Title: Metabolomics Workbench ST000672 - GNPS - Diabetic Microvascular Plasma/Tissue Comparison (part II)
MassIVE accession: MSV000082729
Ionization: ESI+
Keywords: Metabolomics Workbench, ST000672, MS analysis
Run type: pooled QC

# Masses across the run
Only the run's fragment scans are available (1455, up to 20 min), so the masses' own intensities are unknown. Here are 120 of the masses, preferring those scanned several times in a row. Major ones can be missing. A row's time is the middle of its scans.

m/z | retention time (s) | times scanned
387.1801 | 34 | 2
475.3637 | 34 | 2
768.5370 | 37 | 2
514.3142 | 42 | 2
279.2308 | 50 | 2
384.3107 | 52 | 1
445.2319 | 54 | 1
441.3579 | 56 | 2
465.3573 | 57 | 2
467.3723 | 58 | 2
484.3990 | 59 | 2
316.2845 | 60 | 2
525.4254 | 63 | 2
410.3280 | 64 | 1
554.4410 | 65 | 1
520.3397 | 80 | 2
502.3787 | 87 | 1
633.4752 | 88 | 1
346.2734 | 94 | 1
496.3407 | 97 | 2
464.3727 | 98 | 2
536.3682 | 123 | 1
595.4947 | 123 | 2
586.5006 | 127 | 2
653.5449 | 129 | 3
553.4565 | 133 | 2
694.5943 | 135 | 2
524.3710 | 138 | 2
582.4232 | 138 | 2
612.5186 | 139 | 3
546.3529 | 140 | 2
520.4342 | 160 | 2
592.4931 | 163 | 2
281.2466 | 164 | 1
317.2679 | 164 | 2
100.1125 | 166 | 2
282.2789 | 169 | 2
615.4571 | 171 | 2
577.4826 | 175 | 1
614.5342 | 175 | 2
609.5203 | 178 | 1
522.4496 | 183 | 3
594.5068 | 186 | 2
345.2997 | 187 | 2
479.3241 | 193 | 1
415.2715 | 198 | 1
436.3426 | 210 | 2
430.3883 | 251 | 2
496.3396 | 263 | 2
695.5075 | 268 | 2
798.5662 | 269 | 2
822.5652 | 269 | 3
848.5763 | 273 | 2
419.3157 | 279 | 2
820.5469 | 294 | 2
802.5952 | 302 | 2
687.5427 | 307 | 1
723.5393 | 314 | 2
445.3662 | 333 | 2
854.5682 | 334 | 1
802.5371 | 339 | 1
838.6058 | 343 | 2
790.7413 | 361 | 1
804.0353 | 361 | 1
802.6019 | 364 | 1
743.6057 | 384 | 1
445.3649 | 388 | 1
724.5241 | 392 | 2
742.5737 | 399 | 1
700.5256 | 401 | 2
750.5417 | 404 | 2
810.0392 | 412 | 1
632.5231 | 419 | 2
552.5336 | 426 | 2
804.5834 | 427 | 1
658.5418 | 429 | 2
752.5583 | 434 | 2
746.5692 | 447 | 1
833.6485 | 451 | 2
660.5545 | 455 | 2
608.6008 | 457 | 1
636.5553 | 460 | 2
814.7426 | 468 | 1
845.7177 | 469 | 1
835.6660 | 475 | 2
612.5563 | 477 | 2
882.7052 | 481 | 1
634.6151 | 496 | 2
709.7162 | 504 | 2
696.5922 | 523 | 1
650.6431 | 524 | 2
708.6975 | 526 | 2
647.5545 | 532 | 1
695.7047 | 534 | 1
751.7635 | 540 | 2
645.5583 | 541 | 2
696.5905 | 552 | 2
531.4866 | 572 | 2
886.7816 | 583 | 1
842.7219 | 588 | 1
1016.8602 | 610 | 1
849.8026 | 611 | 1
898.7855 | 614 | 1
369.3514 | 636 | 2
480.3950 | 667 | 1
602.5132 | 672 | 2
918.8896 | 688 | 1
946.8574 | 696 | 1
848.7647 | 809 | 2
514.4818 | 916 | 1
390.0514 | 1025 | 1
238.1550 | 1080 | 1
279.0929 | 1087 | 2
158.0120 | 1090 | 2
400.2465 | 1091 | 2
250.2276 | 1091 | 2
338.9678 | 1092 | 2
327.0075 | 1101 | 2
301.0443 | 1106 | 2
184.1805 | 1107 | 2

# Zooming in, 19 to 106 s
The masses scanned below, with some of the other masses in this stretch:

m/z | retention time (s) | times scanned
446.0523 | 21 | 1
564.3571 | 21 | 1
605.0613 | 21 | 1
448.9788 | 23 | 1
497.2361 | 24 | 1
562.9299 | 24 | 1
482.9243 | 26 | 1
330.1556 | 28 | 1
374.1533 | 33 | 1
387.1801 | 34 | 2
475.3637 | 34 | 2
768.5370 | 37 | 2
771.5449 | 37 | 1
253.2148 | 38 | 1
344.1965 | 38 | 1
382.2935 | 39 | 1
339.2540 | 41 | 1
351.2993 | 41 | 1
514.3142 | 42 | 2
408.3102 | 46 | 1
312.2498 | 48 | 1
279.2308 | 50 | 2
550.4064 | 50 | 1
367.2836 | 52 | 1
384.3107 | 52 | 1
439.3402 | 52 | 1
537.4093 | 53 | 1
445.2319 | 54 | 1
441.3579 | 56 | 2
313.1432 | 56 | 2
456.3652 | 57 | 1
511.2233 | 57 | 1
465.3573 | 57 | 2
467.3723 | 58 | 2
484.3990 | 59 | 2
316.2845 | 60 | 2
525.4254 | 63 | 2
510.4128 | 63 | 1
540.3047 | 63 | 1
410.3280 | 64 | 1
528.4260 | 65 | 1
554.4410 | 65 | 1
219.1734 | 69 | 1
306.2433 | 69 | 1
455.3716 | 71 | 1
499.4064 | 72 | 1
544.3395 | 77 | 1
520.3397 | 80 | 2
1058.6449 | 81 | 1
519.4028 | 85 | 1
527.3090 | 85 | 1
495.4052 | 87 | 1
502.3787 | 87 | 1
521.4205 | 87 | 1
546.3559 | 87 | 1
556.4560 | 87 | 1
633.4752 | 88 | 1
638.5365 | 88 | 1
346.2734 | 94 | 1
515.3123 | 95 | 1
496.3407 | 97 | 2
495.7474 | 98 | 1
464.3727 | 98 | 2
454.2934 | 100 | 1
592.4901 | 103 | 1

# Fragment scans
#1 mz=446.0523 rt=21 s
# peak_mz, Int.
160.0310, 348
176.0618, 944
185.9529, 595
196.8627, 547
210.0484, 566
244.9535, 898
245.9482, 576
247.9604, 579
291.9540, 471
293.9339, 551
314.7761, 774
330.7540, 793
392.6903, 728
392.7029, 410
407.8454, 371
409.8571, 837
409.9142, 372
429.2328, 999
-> Ion formula probably C20H21BrN3O2S+.

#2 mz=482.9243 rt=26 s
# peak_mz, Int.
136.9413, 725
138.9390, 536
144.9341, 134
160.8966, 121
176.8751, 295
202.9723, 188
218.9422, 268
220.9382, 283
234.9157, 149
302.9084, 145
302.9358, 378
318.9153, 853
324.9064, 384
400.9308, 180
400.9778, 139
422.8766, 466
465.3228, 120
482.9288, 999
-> Reads as inorganic or metal-containing ion. (p = 0.80)

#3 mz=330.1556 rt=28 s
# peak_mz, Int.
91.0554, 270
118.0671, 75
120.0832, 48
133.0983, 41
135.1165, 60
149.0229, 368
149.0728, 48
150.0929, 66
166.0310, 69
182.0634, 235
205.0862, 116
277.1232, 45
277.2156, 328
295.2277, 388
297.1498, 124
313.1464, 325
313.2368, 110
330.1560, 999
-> Mass differences fit C6H12O6 to 150.0929. Low-mass fragments fit 135.1165 C10H15+, 91.0554 C7H7+. Commonly read as 91.0554 (benzyl or tropylium), though other structures fit. No formula scored well. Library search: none.

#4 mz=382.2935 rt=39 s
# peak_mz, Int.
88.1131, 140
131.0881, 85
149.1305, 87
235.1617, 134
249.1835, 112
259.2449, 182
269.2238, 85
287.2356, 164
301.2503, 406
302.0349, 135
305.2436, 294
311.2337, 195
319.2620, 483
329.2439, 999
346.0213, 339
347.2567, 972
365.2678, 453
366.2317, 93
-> Mass differences fit NH3 to 365.2678, H2O + NH3 to 347.2567. Low-mass fragments fit 88.1131 C5H14N+. No formula scored well. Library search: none.

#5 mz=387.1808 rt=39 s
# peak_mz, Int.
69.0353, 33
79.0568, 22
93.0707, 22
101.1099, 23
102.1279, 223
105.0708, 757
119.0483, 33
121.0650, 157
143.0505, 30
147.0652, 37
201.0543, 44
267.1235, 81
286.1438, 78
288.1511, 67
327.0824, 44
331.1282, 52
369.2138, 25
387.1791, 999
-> Low-mass fragments fit 105.0708 C8H9+, 102.1279 C6H16N+. No formula scored well. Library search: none.

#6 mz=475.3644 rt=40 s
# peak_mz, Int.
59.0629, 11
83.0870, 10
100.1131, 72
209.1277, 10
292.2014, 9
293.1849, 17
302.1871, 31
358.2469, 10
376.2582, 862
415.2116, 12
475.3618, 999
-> Low-mass fragments fit 100.1131 C6H14N+. Ranked ion formulas (unconfirmed): C27H47N4O3+, score 0.08. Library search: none.

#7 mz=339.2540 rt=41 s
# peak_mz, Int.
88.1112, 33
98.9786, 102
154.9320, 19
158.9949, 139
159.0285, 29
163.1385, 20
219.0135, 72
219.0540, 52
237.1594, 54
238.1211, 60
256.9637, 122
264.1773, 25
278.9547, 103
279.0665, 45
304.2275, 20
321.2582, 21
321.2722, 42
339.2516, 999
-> Low-mass fragments fit 88.1112 C5H14N+. No formula scored well. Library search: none.

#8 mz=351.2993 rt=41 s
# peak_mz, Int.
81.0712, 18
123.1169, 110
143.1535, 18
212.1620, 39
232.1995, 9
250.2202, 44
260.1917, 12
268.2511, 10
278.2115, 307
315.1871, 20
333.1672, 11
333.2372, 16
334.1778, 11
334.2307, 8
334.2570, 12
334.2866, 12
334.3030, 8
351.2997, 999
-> Low-mass fragments fit 143.1535 C8H19N2+, 123.1169 C9H15+. Ranked ion formulas (unconfirmed): C21H39N2O2+, score 0.20. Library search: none.

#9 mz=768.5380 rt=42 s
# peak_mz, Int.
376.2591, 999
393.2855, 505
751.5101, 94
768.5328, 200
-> Ion formula probably C42H70N7O6+. This ion alone may not settle the call. (p = 0.73).
Annotated peaks:
- m/z 376.2591 C21H34N3O3+
- m/z 393.2855 C21H37N4O3+
- m/z 751.5101 C42H67N6O6+ (loss of NH3)
- m/z 768.5328 C42H70N7O6+ precursor

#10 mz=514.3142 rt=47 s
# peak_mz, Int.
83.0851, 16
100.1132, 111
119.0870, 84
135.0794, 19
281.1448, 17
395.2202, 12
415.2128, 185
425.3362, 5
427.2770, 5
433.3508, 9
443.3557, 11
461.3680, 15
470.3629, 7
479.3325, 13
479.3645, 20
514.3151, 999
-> Low-mass fragments fit 100.1132 C6H14N+, 83.0851 C6H11+. No formula scored well. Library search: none.

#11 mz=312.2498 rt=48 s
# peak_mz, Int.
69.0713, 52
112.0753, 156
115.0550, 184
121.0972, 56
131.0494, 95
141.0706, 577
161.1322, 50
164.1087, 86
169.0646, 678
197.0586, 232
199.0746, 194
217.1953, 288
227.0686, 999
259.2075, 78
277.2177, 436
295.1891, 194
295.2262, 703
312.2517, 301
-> Low-mass fragments fit 121.0972 C4H13N2O2+. No formula scored well. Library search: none.

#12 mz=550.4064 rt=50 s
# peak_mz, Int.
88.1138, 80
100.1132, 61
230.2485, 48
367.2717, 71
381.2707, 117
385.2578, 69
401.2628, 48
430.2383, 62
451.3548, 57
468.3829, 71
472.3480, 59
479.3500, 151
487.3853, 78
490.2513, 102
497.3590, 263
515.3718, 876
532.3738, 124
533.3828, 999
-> Mass differences fit NH3 to 533.3828, H2O + NH3 to 515.3718. Ranked ion formulas (unconfirmed): C30H57NNaO6+, score 0.60; C27H56N3O8+, score 0.40. If right, neutral C30H57NO6, [M+Na]+. Assuming C30H57NNaO6+: fragment formulas: 533.3828 C30H54NaO6+, 230.2485 C14H32NO+, 100.1132 C6H14N+. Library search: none.

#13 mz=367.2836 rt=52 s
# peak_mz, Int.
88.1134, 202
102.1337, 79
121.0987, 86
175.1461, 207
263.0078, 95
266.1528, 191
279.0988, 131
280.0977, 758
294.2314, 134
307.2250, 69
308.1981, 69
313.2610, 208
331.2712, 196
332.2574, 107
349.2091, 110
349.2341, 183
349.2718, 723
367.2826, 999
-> Ion formula probably C22H39O4+.

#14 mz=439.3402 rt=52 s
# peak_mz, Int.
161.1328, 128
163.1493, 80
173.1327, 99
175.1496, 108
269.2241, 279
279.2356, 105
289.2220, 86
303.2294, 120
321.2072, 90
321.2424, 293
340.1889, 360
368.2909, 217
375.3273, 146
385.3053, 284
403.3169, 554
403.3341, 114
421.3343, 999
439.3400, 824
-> Mass differences fit CH2O2 + H2O to 375.3273. Low-mass fragments fit 173.1327 C13H17+, 163.1493 C12H19+, 161.1328 C12H17+. No formula scored well. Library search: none.

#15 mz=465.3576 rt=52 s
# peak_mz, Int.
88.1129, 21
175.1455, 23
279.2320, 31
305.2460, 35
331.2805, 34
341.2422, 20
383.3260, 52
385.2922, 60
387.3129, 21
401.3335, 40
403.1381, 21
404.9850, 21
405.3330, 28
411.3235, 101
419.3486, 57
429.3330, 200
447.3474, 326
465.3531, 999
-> Mass differences fit H2O to 447.3474. Low-mass fragments fit 88.1129 C5H14N+. No formula scored well. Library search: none.

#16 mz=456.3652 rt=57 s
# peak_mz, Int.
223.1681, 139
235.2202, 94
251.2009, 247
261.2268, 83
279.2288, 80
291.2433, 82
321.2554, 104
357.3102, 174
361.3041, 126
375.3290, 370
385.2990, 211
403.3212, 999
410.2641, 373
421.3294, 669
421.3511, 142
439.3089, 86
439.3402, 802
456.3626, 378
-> Mass differences fit NH3 to 439.3402, H2O + NH3 to 421.3294. Ranked ion formulas (unconfirmed): C26H50NO5+, score 0.41. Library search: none.

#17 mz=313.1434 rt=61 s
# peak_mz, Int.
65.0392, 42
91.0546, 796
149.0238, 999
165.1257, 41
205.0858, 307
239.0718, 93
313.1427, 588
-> Likely Benzyl butyl phthalate, CCCCOC(=O)c1ccccc1C(=O)OCc1ccccc1 or a close isomer (C19H20O4, [M+H]+). (p = 0.81). Likely class: Benzene and substituted derivatives.
Chance of each structure for C19H20O4 [M+H]+:
- Benzyl butyl phthalate, CCCCOC(=O)c1ccccc1C(=O)OCc1ccccc1: 45%
- not listed: 55%
Annotated peaks:
- m/z 65.0392 C5H5+
- m/z 91.0546 C7H7+
- m/z 149.0238 C8H5O3+ (loss of C11H16O)
- m/z 205.0858 C12H13O3+ (loss of C7H8O)
- m/z 239.0718 C15H11O3+ (loss of C4H10O)
- m/z 313.1427 C19H21O4+ precursor

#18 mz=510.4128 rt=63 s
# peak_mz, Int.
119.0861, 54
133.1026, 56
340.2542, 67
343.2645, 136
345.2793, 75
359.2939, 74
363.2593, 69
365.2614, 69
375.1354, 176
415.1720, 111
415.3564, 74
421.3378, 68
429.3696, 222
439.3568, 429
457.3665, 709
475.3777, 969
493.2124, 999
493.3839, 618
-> Ion formula probably C30H56NO5+. This ion alone may not settle the call.

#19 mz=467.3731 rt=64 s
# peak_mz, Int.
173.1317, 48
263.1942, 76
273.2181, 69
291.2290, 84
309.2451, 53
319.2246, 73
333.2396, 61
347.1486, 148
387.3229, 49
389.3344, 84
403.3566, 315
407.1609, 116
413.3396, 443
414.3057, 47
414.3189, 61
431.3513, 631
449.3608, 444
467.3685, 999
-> Mass differences fit 2 H2O to 431.3513, CH2O2 + H2O to 403.3566. Ranked ion formulas (unconfirmed): C28H51O5+, score 0.92. If right, neutral C28H50O5, [M+H]+. Assuming C28H51O5+: assigned product ions: 449.3608 C28H49O4+, 431.3513 C28H47O3+, 413.3396 C28H45O2+, 403.3566 C27H47O2+, 173.1317 C13H17+. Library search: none.

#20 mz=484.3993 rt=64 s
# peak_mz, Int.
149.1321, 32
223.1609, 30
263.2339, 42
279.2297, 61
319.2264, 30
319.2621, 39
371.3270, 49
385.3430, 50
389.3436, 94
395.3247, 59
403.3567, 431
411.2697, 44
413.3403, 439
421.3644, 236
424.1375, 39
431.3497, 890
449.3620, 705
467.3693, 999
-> Mass differences fit H2O + NH3 to 449.3620. No formula scored well. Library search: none.

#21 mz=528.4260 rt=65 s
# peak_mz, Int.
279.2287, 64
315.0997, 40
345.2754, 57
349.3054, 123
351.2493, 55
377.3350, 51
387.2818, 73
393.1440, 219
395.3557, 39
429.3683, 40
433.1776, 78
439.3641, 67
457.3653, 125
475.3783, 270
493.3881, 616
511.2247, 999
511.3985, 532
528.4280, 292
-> Ion formula probably C30H58NO6+.

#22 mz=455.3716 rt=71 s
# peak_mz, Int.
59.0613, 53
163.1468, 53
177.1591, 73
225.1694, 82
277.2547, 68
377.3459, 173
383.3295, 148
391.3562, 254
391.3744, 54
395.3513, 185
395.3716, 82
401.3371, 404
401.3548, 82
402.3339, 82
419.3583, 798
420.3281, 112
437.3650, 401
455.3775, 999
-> Mass differences fit C2H4O2 to 395.3513, CH2O2 + H2O to 391.3562. Low-mass fragments fit 59.0613 C2H7N2+. No formula scored well. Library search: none.

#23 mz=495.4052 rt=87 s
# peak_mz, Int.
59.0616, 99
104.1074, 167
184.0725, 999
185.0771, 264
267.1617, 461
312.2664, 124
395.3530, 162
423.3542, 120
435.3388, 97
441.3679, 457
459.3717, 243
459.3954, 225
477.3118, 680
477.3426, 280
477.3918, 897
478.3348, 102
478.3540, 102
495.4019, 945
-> Low-mass fragments fit 104.1074 C5H14NO+. Commonly read as 104.1074 (choline), though other structures fit. No formula scored well. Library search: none.

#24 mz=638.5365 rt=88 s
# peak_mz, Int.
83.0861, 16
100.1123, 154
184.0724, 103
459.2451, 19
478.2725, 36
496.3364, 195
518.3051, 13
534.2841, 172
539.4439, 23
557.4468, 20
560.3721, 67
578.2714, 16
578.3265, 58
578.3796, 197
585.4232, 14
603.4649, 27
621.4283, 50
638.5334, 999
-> Low-mass fragments fit 100.1123 C6H14N+, 83.0861 C6H11+. No formula scored well. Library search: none.

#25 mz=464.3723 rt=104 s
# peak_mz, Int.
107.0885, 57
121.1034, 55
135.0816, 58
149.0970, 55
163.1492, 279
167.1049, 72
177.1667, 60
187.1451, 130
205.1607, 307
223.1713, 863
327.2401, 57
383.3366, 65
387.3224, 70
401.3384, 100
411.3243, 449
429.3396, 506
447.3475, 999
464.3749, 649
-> Mass differences fit NH3 to 447.3475. Low-mass fragments fit 163.1492 C12H19+, 149.0970 C10H13O+, 135.0816 C9H11O+. No formula scored well. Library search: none.

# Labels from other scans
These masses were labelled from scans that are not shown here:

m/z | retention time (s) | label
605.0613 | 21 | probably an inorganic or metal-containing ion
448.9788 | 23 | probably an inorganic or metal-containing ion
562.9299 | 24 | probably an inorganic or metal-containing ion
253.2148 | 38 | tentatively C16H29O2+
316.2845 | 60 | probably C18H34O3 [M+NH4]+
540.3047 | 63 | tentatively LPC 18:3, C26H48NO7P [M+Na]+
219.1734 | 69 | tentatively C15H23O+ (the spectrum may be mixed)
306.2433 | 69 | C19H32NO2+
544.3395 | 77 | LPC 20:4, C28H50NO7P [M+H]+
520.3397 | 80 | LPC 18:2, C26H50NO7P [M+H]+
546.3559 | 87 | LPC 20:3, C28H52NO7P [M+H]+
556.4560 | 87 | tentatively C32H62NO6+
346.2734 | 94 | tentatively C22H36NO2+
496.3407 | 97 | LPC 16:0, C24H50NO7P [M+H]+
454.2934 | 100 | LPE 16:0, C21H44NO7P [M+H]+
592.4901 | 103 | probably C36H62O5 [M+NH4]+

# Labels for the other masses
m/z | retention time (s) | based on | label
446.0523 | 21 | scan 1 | tentatively C20H21BrN3O2S+
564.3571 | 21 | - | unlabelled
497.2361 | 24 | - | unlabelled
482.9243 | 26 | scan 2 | probably an inorganic or metal-containing ion
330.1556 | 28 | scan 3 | unlabelled
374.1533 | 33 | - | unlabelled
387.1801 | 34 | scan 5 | unlabelled
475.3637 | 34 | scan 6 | unlabelled
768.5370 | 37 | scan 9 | tentatively C42H70N7O6+
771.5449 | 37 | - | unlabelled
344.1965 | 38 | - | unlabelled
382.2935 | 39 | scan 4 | unlabelled
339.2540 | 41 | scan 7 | unlabelled
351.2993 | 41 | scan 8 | unlabelled
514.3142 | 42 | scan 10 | unlabelled
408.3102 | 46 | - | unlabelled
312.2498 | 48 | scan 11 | unlabelled
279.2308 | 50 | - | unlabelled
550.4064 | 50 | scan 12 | unlabelled
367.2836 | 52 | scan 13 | tentatively C22H39O4+
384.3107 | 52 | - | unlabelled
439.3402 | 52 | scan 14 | unlabelled
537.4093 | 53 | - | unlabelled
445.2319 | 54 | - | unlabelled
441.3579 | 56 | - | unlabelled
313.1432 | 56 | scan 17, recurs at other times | likely Benzyl butyl phthalate or an isomer, C19H20O4 [M+H]+, usually a lab contaminant (perhaps background, or a peak's tail)
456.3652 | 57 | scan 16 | unlabelled
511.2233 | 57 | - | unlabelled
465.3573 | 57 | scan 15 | unlabelled
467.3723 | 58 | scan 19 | unlabelled
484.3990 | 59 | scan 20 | unlabelled
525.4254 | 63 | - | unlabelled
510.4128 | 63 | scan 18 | tentatively C30H56NO5+
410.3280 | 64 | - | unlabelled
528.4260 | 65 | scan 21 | tentatively C30H58NO6+
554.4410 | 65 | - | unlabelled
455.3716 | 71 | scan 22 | unlabelled
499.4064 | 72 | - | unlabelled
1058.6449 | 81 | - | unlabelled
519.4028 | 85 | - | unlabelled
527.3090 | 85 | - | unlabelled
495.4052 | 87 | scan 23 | unlabelled
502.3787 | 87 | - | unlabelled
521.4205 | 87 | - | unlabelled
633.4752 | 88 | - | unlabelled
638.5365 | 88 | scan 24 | unlabelled
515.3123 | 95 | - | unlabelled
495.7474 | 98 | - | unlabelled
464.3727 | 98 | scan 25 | unlabelled